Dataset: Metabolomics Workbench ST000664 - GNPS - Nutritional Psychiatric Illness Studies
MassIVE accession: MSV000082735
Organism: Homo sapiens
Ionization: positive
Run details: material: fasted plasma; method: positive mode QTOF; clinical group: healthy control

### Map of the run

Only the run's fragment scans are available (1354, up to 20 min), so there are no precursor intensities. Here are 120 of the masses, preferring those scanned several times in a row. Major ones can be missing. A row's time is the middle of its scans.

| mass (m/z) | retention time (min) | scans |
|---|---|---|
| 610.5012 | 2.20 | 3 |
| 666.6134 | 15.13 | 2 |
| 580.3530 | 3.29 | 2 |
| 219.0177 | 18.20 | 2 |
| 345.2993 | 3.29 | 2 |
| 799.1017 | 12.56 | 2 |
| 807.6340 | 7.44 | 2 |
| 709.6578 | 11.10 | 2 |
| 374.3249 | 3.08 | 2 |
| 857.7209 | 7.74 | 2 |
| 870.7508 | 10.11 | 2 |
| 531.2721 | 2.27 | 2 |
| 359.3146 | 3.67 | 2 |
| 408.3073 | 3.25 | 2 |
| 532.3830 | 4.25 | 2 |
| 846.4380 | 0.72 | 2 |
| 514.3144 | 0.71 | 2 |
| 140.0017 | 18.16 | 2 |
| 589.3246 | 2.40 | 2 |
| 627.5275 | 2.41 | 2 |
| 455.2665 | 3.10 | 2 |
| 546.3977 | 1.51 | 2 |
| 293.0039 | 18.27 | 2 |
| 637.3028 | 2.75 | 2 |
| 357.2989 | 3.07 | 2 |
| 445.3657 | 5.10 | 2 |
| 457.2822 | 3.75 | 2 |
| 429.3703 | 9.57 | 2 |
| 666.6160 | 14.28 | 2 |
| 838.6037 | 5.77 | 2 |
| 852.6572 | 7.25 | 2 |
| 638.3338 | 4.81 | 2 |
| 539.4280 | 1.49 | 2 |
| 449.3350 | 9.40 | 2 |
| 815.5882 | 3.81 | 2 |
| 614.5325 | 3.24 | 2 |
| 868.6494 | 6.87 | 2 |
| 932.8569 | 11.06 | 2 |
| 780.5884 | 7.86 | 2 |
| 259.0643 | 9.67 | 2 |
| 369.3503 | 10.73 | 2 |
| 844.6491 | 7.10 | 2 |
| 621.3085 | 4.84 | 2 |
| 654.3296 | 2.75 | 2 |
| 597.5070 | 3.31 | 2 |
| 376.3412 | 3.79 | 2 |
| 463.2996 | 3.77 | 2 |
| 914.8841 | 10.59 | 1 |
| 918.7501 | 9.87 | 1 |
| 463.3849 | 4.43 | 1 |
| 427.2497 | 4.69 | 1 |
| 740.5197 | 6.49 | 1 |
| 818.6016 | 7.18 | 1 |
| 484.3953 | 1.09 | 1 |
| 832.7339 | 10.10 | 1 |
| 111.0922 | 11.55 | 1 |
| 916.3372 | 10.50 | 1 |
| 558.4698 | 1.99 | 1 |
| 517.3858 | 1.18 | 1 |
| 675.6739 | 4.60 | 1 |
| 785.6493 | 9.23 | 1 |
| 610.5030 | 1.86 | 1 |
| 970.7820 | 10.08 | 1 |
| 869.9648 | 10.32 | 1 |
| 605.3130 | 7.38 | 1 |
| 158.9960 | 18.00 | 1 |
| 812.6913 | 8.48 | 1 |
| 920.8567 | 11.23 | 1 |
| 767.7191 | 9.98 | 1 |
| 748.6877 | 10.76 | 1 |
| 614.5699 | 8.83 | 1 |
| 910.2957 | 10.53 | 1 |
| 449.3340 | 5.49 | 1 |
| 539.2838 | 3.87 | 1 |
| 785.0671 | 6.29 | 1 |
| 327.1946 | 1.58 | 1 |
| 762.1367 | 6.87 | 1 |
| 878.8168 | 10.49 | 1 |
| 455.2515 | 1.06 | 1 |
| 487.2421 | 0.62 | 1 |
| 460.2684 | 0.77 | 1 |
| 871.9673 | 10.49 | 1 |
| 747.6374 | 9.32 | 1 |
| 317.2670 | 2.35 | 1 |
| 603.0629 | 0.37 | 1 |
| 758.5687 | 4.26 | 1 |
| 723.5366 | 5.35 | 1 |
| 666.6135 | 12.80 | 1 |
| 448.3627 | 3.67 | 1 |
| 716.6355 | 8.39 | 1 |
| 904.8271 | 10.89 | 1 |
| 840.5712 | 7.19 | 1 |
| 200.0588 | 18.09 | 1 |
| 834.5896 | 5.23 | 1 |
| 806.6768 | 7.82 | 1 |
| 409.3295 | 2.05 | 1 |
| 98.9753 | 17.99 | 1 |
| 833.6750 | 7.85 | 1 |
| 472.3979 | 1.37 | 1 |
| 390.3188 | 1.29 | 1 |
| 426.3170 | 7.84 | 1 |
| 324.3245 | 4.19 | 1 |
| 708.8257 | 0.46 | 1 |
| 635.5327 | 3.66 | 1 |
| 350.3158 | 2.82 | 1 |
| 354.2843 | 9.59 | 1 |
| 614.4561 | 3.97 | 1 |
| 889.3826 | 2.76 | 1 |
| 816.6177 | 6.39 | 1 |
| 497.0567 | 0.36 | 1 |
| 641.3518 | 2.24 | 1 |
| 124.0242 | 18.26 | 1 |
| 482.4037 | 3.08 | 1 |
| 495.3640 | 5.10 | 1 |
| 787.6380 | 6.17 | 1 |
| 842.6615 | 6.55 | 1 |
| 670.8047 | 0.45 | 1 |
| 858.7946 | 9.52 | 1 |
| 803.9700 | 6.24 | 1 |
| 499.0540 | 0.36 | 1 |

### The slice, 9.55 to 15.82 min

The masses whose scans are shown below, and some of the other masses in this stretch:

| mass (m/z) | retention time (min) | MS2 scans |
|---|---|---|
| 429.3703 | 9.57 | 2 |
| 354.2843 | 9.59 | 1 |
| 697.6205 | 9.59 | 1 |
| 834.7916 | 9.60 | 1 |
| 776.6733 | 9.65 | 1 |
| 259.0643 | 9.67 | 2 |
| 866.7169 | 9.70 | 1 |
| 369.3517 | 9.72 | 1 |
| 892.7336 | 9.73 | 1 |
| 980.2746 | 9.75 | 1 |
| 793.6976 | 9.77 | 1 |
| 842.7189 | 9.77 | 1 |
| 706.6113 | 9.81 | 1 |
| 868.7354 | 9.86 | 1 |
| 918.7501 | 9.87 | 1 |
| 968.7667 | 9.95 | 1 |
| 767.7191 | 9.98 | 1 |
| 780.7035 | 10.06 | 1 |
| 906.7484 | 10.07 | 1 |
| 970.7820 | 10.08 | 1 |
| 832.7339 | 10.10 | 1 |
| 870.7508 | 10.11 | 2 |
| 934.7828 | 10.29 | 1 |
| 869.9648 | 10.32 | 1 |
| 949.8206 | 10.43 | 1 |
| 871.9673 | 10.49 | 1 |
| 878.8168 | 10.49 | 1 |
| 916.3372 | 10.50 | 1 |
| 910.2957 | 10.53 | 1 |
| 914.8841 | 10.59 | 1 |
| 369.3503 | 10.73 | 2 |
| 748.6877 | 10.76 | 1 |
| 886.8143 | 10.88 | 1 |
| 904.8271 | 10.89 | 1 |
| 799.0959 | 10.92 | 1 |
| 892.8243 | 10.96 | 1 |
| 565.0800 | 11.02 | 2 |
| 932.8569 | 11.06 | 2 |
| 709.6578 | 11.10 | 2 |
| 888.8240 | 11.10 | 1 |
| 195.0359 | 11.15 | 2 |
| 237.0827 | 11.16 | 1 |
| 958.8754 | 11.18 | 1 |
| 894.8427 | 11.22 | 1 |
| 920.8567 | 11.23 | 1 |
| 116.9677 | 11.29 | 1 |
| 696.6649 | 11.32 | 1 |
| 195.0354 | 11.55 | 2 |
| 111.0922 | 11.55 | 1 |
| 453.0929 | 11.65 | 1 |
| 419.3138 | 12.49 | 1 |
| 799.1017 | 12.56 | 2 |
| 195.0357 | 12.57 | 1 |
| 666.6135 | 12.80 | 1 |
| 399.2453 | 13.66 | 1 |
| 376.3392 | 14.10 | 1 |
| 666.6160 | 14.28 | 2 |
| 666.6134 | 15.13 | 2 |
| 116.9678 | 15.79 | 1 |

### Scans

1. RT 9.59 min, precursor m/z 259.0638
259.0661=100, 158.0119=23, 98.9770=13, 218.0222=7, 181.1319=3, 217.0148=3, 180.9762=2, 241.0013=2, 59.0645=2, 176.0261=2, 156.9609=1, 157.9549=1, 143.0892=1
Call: Reads as iron adduct ion (FeC13H17NO+). Estimated probability 0.67.

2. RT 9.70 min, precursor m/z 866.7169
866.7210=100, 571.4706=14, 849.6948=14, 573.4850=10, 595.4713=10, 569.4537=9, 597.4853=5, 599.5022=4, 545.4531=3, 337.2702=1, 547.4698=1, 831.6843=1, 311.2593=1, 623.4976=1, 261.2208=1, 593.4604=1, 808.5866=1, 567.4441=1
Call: Level 3: TG 52:7 | C55H92O6 | [M+NH4]+.
Peak formulas, by exact mass: 261.2208 C18H29O+; 311.2593 C19H35O3+; 545.4531 C35H61O4+; 547.4698 C35H63O4+; 567.4441 C37H59O4+; 569.4537 C37H61O4+; 571.4706 C37H63O4+; 573.4850 C37H65O4+; 593.4604 C39H61O4+; 595.4713 C39H63O4+; 597.4853 C39H65O4+; 599.5022 C39H67O4+; 831.6843 C55H91O5+ (loss of H2O + NH3); 849.6948 C55H93O6+ (loss of NH3); 866.7210 C55H96NO6+ (precursor)

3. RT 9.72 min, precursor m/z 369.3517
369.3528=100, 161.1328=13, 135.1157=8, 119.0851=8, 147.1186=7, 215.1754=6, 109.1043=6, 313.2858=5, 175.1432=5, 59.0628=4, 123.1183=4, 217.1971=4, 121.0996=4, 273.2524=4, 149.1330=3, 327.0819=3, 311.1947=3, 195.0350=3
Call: The ion is C27H45+. This scan alone may not settle the call.

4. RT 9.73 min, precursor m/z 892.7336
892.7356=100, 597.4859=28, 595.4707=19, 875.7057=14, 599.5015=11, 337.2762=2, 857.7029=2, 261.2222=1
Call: The ion is C57H98NO6+. Estimated probability 1.00. Class: Glycerolipids.
Peak formulas, by exact mass: 261.2222 C18H29O+; 595.4707 C39H63O4+; 597.4859 C39H65O4+; 599.5015 C39H67O4+; 857.7029 C57H93O5+ (loss of H2O + NH3); 892.7356 C57H98NO6+ (precursor)

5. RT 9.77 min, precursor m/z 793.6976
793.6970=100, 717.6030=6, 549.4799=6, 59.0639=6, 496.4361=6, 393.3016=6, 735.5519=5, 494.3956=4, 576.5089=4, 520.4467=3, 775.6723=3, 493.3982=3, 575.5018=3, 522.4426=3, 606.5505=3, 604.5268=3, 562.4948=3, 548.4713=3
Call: Tentative composition C48H93N2O6+. This ion alone may not settle the call. Estimated probability 0.62.
Peak formulas, by exact mass: 393.3016 C24H41O4+; 493.3982 C29H53N2O4+; 494.3956 C30H54O5+•; 496.4361 C30H58NO4+; 522.4426 C31H58N2O4+•; 548.4713 C34H62NO4+; 604.5268 C38H70NO4+; 775.6723 C48H89NO6+•; 793.6970 C48H93N2O6+ (precursor)

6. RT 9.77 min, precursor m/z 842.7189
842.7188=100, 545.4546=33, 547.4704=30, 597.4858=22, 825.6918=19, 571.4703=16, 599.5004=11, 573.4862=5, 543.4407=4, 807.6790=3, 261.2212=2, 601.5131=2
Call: triacylglycerol; TG 50:5; C53H92O6; [M+NH4]+.
Peak formulas, by exact mass: 261.2212 C18H29O+; 543.4407 C35H59O4+; 545.4546 C35H61O4+; 547.4704 C35H63O4+; 571.4703 C37H63O4+; 573.4862 C37H65O4+; 597.4858 C39H65O4+; 599.5004 C39H67O4+; 825.6918 C53H93O6+ (loss of NH3); 842.7188 C53H96NO6+ (precursor)

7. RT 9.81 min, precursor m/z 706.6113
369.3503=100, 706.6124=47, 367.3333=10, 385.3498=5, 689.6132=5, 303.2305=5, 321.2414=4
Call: Lipid CE 20:4;O (C47H76O3, [M+NH4]+); chains and positions are not fixed. Estimated probability 0.94.
Peak formulas, by exact mass: 303.2305 C20H31O2+; 321.2414 C20H33O3+; 369.3503 C27H45+; 706.6124 C47H80NO3+ (precursor)

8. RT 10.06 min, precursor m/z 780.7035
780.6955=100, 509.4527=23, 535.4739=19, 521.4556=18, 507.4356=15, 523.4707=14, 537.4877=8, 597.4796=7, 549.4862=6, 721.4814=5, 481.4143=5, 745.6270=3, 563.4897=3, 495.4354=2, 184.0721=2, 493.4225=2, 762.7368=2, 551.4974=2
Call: Level 4: C48H94NO6+.
Peak formulas, by exact mass: 493.4225 C31H57O4+; 521.4556 C33H61O4+; 523.4707 C33H63O4+; 535.4739 C34H63O4+; 537.4877 C34H65O4+; 549.4862 C35H65O4+; 563.4897 C35H65NO4+•

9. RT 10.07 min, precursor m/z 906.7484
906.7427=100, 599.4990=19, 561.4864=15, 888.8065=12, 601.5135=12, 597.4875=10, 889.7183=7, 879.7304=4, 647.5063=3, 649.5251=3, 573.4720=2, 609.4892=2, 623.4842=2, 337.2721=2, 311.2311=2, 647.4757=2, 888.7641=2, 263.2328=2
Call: Level 4: C58H100NO6+.
Peak formulas, by exact mass: 337.2721 C21H37O3+; 561.4864 C36H65O4+; 573.4720 C36H63NO4+•; 597.4875 C39H65O4+; 609.4892 C40H65O4+; 647.5063 C43H67O4+; 649.5251 C39H71NO6+•; 879.7304 C56H97NO6+•

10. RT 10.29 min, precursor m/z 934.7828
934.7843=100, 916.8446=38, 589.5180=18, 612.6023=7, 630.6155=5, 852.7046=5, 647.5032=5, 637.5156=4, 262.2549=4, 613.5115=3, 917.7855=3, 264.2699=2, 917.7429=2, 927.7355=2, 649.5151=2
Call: Lipid: TG 57:8 (C60H100O6, [M+NH4]+).
Peak formulas, by exact mass: 262.2549 C18H32N+; 264.2699 C18H34N+; 589.5180 C38H69O4+; 630.6155 C42H80NO2+; 637.5156 C42H69O4+; 647.5032 C43H67O4+; 649.5151 C43H69O4+; 852.7046 C54H94NO6+ (loss of C6H10); 934.7843 C60H104NO6+ (precursor)

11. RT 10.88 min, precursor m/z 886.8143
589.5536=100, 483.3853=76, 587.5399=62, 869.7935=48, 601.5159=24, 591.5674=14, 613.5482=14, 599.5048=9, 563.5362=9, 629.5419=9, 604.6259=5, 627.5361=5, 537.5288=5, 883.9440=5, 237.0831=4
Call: Tentative composition C57H108NO5+. This ion alone may not settle the call. Estimated probability 0.64.
Peak formulas, by exact mass: 483.3853 C32H51O3+; 563.5362 C37H71O3+; 587.5399 C39H71O3+; 589.5536 C39H73O3+; 591.5674 C39H75O3+; 601.5159 C39H69O4+; 869.7935 C57H105O5+ (loss of NH3)

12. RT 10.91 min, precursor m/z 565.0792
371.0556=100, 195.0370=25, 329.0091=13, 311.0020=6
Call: Ranked ion formulas (unconfirmed): C16H27N2O16P2+ 0.25.

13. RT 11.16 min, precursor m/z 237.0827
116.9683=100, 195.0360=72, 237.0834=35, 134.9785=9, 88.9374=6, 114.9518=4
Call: Likely inorganic or metal-containing ion. Estimated probability 0.93.

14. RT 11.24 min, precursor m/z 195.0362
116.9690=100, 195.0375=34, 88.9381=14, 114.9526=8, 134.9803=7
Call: Likely inorganic or metal-containing ion. Estimated probability 0.80.

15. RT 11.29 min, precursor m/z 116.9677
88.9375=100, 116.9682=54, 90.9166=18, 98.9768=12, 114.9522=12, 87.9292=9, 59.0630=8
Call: Likely inorganic or metal-containing ion. Estimated probability 0.80.

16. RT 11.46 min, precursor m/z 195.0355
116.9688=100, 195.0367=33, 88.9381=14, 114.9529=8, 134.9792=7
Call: Likely inorganic or metal-containing ion. Estimated probability 0.80.

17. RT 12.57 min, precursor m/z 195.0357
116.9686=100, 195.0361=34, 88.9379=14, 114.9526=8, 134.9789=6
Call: Likely inorganic or metal-containing ion. Estimated probability 0.80.

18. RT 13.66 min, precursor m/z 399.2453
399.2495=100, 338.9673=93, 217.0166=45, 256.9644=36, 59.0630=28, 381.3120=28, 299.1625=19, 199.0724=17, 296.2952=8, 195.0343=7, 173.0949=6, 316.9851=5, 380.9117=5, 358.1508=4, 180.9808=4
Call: Tentative composition C18H40O7P+.

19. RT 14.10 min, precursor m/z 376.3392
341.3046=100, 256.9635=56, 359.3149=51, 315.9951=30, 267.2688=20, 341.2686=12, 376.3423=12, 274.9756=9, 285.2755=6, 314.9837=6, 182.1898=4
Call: A weak lead: MG 18:0, C21H42O4, [M+NH4]+. Estimated probability 0.62.
Peak formulas, by exact mass: 182.1898 C12H24N+; 267.2688 C18H35O+; 341.3046 C21H41O3+ (loss of H2O + NH3); 359.3149 C21H43O4+ (loss of NH3); 376.3423 C21H46NO4+ (precursor)

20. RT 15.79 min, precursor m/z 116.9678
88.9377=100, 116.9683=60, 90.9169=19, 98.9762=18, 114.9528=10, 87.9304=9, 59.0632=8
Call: Likely inorganic or metal-containing ion. Estimated probability 0.80.

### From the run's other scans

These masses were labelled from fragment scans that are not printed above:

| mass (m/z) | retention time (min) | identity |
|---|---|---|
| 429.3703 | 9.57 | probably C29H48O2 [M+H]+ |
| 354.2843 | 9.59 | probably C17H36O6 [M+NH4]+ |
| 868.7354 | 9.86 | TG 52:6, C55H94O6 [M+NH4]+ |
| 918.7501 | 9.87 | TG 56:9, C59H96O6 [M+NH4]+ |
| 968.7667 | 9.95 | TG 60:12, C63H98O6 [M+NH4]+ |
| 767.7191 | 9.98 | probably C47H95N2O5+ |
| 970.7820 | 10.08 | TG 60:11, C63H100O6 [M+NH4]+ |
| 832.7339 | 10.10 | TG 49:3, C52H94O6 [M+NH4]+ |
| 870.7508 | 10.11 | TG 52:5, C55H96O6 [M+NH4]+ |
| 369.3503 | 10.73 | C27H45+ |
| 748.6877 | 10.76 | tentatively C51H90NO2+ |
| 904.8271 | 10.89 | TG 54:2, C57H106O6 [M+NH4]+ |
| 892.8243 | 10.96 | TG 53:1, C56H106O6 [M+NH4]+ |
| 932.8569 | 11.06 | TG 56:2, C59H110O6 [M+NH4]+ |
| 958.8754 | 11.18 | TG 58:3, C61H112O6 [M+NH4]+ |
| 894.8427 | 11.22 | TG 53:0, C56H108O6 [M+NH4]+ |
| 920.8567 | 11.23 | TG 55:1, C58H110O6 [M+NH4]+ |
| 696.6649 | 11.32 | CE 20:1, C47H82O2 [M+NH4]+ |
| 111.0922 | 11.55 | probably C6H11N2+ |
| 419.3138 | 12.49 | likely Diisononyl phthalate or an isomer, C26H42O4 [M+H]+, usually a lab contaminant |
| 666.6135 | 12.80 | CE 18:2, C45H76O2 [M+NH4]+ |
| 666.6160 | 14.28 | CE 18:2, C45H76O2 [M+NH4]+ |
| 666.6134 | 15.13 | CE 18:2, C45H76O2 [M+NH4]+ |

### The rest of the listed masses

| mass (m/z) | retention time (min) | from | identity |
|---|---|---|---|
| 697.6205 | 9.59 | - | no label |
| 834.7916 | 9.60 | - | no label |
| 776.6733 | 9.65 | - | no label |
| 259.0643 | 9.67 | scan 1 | probably an iron adduct ion |
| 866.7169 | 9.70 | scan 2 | TG 52:7, C55H92O6 [M+NH4]+ |
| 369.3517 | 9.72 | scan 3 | probably C27H45+ |
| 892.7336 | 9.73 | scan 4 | C57H98NO6+ |
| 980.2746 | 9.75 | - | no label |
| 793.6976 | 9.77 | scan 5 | tentatively C48H93N2O6+ |
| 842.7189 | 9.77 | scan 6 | TG 50:5, C53H92O6 [M+NH4]+ |
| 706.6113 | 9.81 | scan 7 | CE 20:4;O, C47H76O3 [M+NH4]+ |
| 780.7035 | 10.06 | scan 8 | C48H94NO6+ |
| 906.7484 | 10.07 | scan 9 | C58H100NO6+ |
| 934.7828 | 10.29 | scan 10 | TG 57:8, C60H100O6 [M+NH4]+ |
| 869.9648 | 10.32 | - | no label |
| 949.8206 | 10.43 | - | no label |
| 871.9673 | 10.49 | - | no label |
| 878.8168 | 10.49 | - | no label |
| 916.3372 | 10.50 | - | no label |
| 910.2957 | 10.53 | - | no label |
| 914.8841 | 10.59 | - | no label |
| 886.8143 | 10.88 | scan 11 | tentatively C57H108NO5+ |
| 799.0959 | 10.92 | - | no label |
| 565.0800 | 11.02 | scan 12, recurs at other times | no label (perhaps background, or a peak's tail) |
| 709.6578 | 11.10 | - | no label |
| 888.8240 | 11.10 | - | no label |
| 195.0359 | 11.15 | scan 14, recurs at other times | probably an inorganic or metal-containing ion (perhaps background, or a peak's tail) |
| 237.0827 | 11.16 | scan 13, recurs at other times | probably an inorganic or metal-containing ion (perhaps background, or a peak's tail) |
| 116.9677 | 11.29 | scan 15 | probably an inorganic or metal-containing ion |
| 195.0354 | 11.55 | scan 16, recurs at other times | probably an inorganic or metal-containing ion (perhaps background, or a peak's tail) |
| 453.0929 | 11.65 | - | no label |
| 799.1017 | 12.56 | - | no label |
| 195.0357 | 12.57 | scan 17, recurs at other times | probably an inorganic or metal-containing ion (perhaps background, or a peak's tail) |
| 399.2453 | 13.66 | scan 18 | tentatively C18H40O7P+ |
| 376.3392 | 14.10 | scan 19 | tentatively MG 18:0, C21H42O4 [M+NH4]+ |
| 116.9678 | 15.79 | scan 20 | probably an inorganic or metal-containing ion |